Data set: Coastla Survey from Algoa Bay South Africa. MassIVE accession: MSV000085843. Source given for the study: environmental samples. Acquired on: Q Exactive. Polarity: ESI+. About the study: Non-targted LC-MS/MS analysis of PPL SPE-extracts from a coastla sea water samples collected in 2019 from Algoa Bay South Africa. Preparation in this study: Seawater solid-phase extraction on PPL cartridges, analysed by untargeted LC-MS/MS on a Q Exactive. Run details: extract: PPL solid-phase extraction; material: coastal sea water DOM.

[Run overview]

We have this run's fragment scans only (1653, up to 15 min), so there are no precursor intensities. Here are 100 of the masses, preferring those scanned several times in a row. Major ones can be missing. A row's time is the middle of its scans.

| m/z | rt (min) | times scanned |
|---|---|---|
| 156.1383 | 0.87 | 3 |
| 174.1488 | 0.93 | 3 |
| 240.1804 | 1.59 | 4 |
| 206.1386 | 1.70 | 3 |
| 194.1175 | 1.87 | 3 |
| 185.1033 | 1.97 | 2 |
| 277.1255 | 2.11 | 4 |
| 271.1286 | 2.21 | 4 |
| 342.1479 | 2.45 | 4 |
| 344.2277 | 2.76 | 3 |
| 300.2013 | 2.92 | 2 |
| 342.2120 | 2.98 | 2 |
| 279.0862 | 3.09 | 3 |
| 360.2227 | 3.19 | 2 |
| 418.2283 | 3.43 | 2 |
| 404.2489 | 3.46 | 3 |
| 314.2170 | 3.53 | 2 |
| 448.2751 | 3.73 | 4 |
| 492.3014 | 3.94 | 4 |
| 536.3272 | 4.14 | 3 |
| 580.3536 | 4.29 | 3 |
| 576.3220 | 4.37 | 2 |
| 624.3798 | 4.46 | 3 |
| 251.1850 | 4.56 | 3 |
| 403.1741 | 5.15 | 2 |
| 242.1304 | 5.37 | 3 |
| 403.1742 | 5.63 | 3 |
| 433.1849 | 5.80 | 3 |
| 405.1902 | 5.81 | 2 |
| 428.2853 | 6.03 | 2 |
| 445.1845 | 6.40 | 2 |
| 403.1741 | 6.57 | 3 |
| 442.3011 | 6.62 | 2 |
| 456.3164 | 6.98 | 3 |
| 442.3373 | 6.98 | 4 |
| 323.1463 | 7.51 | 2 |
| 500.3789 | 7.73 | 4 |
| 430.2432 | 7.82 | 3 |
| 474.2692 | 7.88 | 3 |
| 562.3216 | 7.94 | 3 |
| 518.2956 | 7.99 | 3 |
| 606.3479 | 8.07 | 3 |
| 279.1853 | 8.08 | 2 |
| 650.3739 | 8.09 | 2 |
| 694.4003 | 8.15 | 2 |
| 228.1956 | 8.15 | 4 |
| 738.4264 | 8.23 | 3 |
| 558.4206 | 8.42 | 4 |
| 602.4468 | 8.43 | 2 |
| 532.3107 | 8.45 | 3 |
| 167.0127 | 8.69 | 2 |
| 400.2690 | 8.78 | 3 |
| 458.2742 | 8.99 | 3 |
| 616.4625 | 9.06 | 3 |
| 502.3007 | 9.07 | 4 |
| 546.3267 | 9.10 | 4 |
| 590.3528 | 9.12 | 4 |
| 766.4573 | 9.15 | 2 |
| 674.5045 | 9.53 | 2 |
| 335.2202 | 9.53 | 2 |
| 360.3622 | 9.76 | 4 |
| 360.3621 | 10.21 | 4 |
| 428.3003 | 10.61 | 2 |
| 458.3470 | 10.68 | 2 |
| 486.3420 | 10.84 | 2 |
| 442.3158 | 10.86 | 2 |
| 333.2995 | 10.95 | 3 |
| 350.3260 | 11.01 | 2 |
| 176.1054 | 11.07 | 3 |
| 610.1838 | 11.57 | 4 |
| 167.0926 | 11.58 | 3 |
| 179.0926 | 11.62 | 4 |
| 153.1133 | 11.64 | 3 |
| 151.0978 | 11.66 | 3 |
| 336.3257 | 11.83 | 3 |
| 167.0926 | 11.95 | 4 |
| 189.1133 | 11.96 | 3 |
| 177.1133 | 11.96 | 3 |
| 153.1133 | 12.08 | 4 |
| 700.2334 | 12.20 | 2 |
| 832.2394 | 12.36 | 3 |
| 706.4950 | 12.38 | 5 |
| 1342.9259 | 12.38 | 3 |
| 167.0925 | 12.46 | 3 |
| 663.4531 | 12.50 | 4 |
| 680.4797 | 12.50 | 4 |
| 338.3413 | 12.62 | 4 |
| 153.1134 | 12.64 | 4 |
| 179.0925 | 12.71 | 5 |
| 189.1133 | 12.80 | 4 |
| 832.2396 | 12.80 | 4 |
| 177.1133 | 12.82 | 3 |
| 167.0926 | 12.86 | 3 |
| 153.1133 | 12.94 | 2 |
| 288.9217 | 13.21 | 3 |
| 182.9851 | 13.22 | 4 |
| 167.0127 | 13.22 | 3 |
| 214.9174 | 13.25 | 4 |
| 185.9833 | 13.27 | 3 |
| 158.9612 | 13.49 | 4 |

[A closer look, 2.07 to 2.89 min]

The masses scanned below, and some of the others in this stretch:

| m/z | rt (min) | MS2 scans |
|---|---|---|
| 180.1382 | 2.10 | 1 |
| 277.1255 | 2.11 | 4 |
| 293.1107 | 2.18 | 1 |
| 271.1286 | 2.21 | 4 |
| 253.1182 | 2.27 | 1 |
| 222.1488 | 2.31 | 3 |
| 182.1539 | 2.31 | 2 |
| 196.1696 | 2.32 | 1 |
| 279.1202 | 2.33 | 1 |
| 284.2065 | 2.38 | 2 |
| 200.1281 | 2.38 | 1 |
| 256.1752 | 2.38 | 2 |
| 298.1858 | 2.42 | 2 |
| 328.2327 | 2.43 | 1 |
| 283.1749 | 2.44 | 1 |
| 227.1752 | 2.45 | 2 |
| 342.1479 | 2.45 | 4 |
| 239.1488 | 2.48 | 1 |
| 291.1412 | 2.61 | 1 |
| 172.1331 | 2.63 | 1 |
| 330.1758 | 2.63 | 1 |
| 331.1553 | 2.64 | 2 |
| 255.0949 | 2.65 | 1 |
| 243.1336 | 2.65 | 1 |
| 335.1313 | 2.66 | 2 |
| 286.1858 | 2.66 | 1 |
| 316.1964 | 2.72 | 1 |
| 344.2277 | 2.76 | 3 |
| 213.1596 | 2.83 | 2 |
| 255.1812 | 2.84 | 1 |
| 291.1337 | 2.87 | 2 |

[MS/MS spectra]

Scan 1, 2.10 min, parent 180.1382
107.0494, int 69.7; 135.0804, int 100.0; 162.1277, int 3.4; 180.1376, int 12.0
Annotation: Composition C11H18NO+; not identified further.
Peak formulas, by exact mass:
- 180.1376 C11H18NO+ precursor
- 135.0804 C9H11O+
- 107.0494 C7H7O+

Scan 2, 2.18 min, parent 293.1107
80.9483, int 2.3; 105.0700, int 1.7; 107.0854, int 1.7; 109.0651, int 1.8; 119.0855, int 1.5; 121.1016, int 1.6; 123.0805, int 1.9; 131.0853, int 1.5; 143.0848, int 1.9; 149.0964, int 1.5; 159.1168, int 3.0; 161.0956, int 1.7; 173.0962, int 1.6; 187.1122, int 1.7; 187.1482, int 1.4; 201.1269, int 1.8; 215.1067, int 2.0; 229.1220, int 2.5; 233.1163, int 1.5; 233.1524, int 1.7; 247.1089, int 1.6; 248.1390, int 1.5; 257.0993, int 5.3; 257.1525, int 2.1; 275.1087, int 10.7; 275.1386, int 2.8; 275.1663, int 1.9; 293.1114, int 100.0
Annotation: Composition C12H18N2NaO5+; not identified further. Another ion of the same compound would help confirm this.

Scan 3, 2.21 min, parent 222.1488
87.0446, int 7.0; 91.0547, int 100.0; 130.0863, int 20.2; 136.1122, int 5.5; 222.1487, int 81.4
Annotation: Composition C13H20NO2+; not identified further.
Peak formulas, by exact mass:
- 222.1487 C13H20NO2+ precursor
- 136.1122 C9H14N+
- 130.0863 C6H12NO2+
- 91.0547 C7H7+
- 87.0446 C4H7O2+

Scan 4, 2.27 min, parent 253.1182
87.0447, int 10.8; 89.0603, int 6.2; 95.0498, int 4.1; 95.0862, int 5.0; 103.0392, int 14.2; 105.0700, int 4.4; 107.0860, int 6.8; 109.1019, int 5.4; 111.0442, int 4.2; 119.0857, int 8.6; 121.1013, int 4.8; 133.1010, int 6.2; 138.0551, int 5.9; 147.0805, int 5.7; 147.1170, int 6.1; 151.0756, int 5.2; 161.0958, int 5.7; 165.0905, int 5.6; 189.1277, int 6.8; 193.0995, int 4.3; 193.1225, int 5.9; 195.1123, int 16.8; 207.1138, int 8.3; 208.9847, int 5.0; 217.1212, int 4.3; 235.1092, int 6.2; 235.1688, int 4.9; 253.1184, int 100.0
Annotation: Composition C12H17N2O4+; not identified further.
Peak formulas, by exact mass:
- 253.1184 C12H17N2O4+ precursor
- 207.1138 C11H15N2O2+
- 195.1123 C10H15N2O2+
- 165.0905 C10H13O2+
- 161.0958 C11H13O+
- 151.0756 C9H11O2+
- 147.1170 C11H15+
- 147.0805 C10H11O+
- 138.0551 C7H8NO2+
- 133.1010 C10H13+
- 121.1013 C9H13+
- 119.0857 C9H11+
- 111.0442 C6H7O2+
- 109.1019 C8H13+
- 107.0860 C8H11+
- 105.0700 C8H9+
- 103.0392 C4H7O3+
- 95.0862 C7H11+
- 95.0498 C6H7O+
- 89.0603 C4H9O2+
- 87.0447 C4H7O2+

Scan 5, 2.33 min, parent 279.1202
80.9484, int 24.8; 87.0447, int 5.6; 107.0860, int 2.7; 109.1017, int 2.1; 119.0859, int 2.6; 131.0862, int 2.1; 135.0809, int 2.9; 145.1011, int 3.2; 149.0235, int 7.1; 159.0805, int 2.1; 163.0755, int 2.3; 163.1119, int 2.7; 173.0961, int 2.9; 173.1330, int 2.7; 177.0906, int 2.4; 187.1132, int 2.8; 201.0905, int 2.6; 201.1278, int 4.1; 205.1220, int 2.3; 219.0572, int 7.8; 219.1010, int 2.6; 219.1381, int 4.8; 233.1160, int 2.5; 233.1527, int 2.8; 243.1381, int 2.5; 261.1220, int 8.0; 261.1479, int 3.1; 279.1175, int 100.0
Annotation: Neutral losses: CH2O2 to 233.1160, C2H4O2 to 219.1010. Fragments with one fitting formula: 163.1119 C11H15O+, 135.0809 C9H11O+, 119.0859 C9H11+, 109.1017 C8H13+, 107.0860 C8H11+, 87.0447 C4H7O2+.

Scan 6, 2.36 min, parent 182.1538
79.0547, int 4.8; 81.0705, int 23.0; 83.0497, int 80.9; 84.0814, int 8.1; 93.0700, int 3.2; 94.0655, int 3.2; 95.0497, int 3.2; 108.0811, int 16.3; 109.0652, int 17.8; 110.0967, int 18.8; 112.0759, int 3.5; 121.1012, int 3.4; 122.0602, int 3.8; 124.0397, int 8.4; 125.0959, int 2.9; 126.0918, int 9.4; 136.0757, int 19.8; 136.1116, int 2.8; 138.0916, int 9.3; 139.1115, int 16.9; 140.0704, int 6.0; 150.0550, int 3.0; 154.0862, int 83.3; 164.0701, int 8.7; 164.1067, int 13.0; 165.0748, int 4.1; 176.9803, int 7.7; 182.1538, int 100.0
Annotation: Composition C11H20NO+; not identified further.
Peak formulas, by exact mass:
- 182.1538 C11H20NO+ precursor
- 139.1115 C9H15O+
- 138.0916 C8H12NO+
- 126.0918 C7H12NO+
- 121.1012 C9H13+
- 112.0759 C6H10NO+
- 110.0967 C7H12N+
- 109.0652 C7H9O+
- 108.0811 C7H10N+
- 84.0814 C5H10N+
- 83.0497 C5H7O+
- 81.0705 C6H9+
- 79.0547 C6H7+

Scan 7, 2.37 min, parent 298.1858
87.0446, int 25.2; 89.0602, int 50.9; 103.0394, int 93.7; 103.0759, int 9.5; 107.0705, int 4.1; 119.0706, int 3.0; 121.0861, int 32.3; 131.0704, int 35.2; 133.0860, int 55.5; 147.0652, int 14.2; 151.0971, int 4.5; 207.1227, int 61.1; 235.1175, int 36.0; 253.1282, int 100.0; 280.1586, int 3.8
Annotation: C12H28NO7+; most likely C12H24O7 as [M+NH4]+. No structure assigned. Likely class: Carboxylic acids and derivatives.
Ranked candidates for C12H24O7 [M+NH4]+:
- CCOC(=O)COCCOCCOCCOCCO 48%
- not listed 52%
Peak formulas, by exact mass:
- 253.1282 C10H21O7+
- 235.1175 C10H19O6+
- 207.1227 C9H19O5+
- 151.0971 C6H15O4+
- 147.0652 C6H11O4+
- 133.0860 C6H13O3+
- 131.0704 C6H11O3+
- 121.0861 C5H13O3+
- 107.0705 C4H11O3+
- 103.0759 C5H11O2+
- 103.0394 C4H7O3+
- 89.0602 C4H9O2+
- 87.0446 C4H7O2+

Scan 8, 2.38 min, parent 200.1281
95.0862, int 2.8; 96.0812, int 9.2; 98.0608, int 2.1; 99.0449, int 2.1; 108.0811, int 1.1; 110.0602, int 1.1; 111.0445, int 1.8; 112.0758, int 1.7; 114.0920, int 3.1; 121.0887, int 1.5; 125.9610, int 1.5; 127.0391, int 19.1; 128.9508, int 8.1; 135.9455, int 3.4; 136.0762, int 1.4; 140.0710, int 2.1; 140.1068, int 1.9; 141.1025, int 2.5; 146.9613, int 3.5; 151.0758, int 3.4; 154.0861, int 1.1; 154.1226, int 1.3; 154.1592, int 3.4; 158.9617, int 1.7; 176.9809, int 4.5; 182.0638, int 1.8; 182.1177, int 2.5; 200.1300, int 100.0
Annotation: Composition C10H18NO3+; not identified further.
Peak formulas, by exact mass:
- 200.1300 C10H18NO3+ precursor
- 182.1177 C10H16NO2+
- 154.1226 C9H16NO+
- 154.0861 C8H12NO2+
- 151.0758 C9H11O2+
- 140.1068 C8H14NO+
- 140.0710 C7H10NO2+
- 136.0762 C8H10NO+
- 127.0391 C6H7O3+
- 114.0920 C6H12NO+
- 112.0758 C6H10NO+
- 111.0445 C6H7O2+
- 110.0602 C6H8NO+
- 108.0811 C7H10N+
- 99.0449 C5H7O2+
- 98.0608 C5H8NO+
- 96.0812 C6H10N+
- 95.0862 C7H11+

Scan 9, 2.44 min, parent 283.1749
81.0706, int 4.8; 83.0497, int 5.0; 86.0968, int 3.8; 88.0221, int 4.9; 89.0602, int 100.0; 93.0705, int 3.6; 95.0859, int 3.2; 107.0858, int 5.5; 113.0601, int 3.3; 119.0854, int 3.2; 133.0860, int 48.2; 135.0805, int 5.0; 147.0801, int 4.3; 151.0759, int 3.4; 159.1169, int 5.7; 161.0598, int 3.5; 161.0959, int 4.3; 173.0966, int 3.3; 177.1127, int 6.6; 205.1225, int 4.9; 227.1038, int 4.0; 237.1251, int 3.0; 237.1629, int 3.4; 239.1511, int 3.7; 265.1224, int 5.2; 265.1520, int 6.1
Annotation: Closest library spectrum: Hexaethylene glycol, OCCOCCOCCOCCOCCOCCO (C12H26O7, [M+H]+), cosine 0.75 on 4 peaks; too weak to name it. Tentative formulas, best first: C12H27O7+, score 0.79. If right, neutral C12H26O7, [M+H]+. If C12H27O7+: assigned ions: 177.1127 C8H17O4+, 147.0801 C10H11O+, 135.0805 C9H11O+, 133.0860 C6H13O3+, 107.0858 C8H11+, 89.0602 C4H9O2+, 83.0497 C5H7O+, 81.0706 C6H9+.

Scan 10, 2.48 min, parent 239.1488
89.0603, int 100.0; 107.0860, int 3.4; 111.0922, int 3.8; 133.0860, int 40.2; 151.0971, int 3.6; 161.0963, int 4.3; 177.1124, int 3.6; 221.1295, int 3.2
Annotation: Composition C10H23O6+; not identified further. Likely class: Organooxygen compounds. Possibly formed in the source.
Peak formulas, by exact mass:
- 133.0860 C6H13O3+
- 89.0603 C4H9O2+

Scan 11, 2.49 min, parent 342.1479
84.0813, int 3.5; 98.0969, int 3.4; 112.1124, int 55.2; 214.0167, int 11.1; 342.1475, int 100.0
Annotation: Sulpiride, CCN1CCCC1CNC(=O)c1cc(S(N)(=O)=O)ccc1OC; C15H23N3O4S, [M+H]+. No standard was run. Likely class: Benzene and substituted derivatives.
Ranked candidates for C15H23N3O4S [M+H]+:
- Sulpiride, CCN1CCCC1CNC(=O)c1cc(S(N)(=O)=O)ccc1OC 97%
- not listed 3%
Peak formulas, by exact mass:
- 342.1475 C15H24N3O4S+ precursor
- 214.0167 C8H8NO4S+
- 112.1124 C7H14N+
- 98.0969 C6H12N+
- 84.0813 C5H10N+

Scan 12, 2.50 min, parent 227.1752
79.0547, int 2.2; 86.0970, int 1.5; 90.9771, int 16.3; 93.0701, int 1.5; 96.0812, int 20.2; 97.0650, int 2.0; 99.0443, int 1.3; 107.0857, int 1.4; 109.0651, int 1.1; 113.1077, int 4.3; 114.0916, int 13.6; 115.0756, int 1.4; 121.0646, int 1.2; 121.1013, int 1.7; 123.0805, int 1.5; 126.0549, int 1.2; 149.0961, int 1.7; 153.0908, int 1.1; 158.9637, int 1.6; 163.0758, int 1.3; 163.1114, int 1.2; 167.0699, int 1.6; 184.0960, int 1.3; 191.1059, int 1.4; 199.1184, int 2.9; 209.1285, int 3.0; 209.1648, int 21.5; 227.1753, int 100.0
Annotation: Ion formula probably C12H23N2O2+.
Peak formulas, by exact mass:
- 227.1753 C12H23N2O2+ precursor
- 209.1648 C12H21N2O+
- 163.1114 C11H15O+
- 153.0908 C9H13O2+
- 149.0961 C10H13O+
- 126.0549 C6H8NO2+
- 123.0805 C8H11O+
- 121.1013 C9H13+
- 121.0646 C8H9O+
- 115.0756 C6H11O2+
- 114.0916 C6H12NO+
- 113.1077 C6H13N2+
- 109.0651 C7H9O+
- 107.0857 C8H11+
- 99.0443 C5H7O2+
- 97.0650 C6H9O+
- 96.0812 C6H10N+
- 93.0701 C7H9+
- 86.0970 C5H12N+
- 79.0547 C6H7+

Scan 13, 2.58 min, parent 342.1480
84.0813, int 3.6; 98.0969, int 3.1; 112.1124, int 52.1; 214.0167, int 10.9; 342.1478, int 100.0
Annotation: Sulpiride, CCN1CCCC1CNC(=O)c1cc(S(N)(=O)=O)ccc1OC; C15H23N3O4S, [M+H]+. No standard was run. Likely class: Benzene and substituted derivatives.
Ranked candidates for C15H23N3O4S [M+H]+:
- Sulpiride, CCN1CCCC1CNC(=O)c1cc(S(N)(=O)=O)ccc1OC 97%
- not listed 3%
Peak formulas, by exact mass:
- 342.1478 C15H24N3O4S+ precursor
- 214.0167 C8H8NO4S+
- 112.1124 C7H14N+
- 98.0969 C6H12N+
- 84.0813 C5H10N+

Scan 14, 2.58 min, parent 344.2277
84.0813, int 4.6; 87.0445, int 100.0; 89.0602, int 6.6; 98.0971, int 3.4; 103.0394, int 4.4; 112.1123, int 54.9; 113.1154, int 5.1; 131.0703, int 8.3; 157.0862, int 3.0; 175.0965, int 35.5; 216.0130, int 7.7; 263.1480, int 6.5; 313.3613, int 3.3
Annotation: Composition C14H34NO8+; not identified further. Likely class: Organooxygen compounds.
Peak formulas, by exact mass:
- 175.0965 C8H15O4+
- 131.0703 C6H11O3+
- 103.0394 C4H7O3+
- 89.0602 C4H9O2+
- 87.0445 C4H7O2+

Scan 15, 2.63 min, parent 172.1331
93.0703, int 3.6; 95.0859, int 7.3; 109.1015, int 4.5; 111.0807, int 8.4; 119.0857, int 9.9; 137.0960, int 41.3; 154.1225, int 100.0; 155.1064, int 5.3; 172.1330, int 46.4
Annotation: Neutral formula C9H17NO2 ([M+H]+); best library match gabapentin, SMILES NCC1(CC(=O)O)CCCCC1. Belongs to Organic acids and derivatives > Carboxylic acids and derivatives.
Peak formulas, by exact mass:
- 172.1330 C9H18NO2+ precursor
- 155.1064 C9H15O2+
- 154.1225 C9H16NO+
- 137.0960 C9H13O+
- 119.0857 C9H11+
- 109.1015 C8H13+
- 95.0859 C7H11+
- 93.0703 C7H9+

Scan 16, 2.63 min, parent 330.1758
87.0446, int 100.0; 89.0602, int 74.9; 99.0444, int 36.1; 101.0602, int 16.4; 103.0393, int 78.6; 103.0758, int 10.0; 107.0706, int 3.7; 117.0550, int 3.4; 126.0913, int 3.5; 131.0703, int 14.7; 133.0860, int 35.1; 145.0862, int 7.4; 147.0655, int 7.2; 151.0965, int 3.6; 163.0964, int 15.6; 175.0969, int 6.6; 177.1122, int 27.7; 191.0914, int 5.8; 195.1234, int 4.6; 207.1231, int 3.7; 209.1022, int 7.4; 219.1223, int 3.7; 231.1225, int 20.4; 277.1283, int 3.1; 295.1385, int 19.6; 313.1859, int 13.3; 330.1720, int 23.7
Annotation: C12H28NO9+; most likely C12H24O9 as [M+NH4]+. No structure assigned.
Peak formulas, by exact mass:
- 295.1385 C12H23O8+
- 231.1225 C11H19O5+
- 209.1022 C8H17O6+
- 195.1234 C8H19O5+
- 177.1122 C8H17O4+
- 175.0969 C8H15O4+
- 163.0964 C7H15O4+
- 147.0655 C6H11O4+
- 145.0862 C7H13O3+
- 133.0860 C6H13O3+
- 131.0703 C6H11O3+
- 103.0758 C5H11O2+
- 103.0393 C4H7O3+
- 101.0602 C5H9O2+
- 99.0444 C5H7O2+
- 89.0602 C4H9O2+
- 87.0446 C4H7O2+

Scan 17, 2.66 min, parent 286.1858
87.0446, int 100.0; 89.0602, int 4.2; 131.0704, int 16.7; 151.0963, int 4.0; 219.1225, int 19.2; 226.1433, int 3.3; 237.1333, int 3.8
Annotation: C11H28NO7+; most likely C11H24O7 as [M+NH4]+. No structure assigned.
Ranked candidates for C11H24O7 [M+NH4]+:
- COC(O)COCCOCCOCCOCCO 15%
- not listed 85%
Peak formulas, by exact mass:
- 219.1225 C10H19O5+
- 131.0704 C6H11O3+
- 89.0602 C4H9O2+
- 87.0446 C4H7O2+

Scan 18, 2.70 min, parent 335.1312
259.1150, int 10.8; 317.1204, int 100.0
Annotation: Elutes with scan 16, and together they fit one molecule, C12H24O9, as [M+NH4]+ there and [M+Na]+ here. So this ion is probably C12H24NaO9+.
Peak formulas, by exact mass:
- 317.1204 C12H22NaO8+
- 259.1150 C10H20NaO6+

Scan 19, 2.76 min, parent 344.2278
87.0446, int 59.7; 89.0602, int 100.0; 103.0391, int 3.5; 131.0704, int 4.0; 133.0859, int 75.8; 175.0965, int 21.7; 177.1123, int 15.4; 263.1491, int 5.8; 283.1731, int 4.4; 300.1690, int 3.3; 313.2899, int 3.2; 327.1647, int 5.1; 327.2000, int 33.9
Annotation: heptaethylene glycol, OCCOCCOCCOCCOCCOCCOCCO; C14H30O8, [M+NH4]+. No standard was run. Likely class: Organooxygen compounds.
Ranked candidates for C14H30O8 [M+NH4]+:
- heptaethylene glycol, OCCOCCOCCOCCOCCOCCOCCO 93%
- not listed 7%
Peak formulas, by exact mass:
- 263.1491 C12H23O6+
- 177.1123 C8H17O4+
- 175.0965 C8H15O4+
- 133.0859 C6H13O3+
- 89.0602 C4H9O2+
- 87.0446 C4H7O2+

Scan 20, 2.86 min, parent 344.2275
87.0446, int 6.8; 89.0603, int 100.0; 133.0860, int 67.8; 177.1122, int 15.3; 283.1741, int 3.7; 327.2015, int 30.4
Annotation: heptaethylene glycol, OCCOCCOCCOCCOCCOCCOCCO; C14H30O8, [M+NH4]+. No standard was run. Likely class: Organooxygen compounds.
Ranked candidates for C14H30O8 [M+NH4]+:
- heptaethylene glycol, OCCOCCOCCOCCOCCOCCOCCO 96%
- not listed 4%
Peak formulas, by exact mass:
- 327.2015 C14H31O8+
- 177.1122 C8H17O4+
- 133.0860 C6H13O3+
- 89.0603 C4H9O2+
- 87.0446 C4H7O2+

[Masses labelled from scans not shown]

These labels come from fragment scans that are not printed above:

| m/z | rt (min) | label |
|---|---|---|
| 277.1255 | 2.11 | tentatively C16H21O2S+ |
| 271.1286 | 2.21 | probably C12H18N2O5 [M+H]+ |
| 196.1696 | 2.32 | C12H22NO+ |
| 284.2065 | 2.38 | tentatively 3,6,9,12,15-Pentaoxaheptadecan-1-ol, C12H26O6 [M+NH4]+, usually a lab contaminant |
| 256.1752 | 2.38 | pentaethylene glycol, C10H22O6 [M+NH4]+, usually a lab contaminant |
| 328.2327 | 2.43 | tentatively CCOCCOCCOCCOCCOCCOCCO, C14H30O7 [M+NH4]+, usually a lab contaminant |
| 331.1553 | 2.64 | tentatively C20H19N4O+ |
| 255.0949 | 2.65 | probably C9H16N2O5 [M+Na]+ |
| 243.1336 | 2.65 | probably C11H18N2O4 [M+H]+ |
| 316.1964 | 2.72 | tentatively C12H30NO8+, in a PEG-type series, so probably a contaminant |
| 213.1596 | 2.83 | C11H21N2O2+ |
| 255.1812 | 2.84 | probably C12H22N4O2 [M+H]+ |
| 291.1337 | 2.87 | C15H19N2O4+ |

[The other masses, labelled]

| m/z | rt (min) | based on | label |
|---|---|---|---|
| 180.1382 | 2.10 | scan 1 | C11H18NO+ |
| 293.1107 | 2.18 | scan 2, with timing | probably [M+Na]+ of the molecule that gives 271.1286 (C12H18N2O5) |
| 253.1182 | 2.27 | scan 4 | C12H17N2O4+ |
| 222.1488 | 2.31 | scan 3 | C13H20NO2+ |
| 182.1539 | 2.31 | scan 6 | C11H20NO+ |
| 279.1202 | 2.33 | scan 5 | unassigned |
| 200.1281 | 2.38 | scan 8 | C10H18NO3+ |
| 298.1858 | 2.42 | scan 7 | probably C12H24O7 [M+NH4]+ |
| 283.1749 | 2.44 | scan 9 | unassigned |
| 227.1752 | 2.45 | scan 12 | tentatively C12H23N2O2+ |
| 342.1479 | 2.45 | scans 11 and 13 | Sulpiride, C15H23N3O4S [M+H]+ |
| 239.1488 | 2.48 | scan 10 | C10H23O6+ |
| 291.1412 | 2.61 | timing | probably [M+Na]+ of the molecule that gives 286.1858 (C11H24O7) |
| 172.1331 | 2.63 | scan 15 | putatively gabapentin, C9H17NO2 [M+H]+ |
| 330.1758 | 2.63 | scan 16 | probably C12H24O9 [M+NH4]+ |
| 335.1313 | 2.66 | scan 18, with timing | probably [M+Na]+ of the molecule that gives 330.1758 (C12H24O9) |
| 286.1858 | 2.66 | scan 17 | probably C11H24O7 [M+NH4]+ |
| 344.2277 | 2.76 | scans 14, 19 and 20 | heptaethylene glycol, C14H30O8 [M+NH4]+, usually a lab contaminant |

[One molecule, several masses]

- At 2.21 min, 2 masses probably come from one molecule, C12H18N2O5: 271.1286 [M+H]+ and 293.1107 [M+Na]+.
- At 2.63 min, 2 masses probably come from one molecule, C12H24O9: 330.1758 [M+NH4]+ and 335.1313 [M+Na]+.
- At 2.66 min, 2 masses probably come from one molecule, C11H24O7: 286.1858 [M+NH4]+ and 291.1412 [M+Na]+.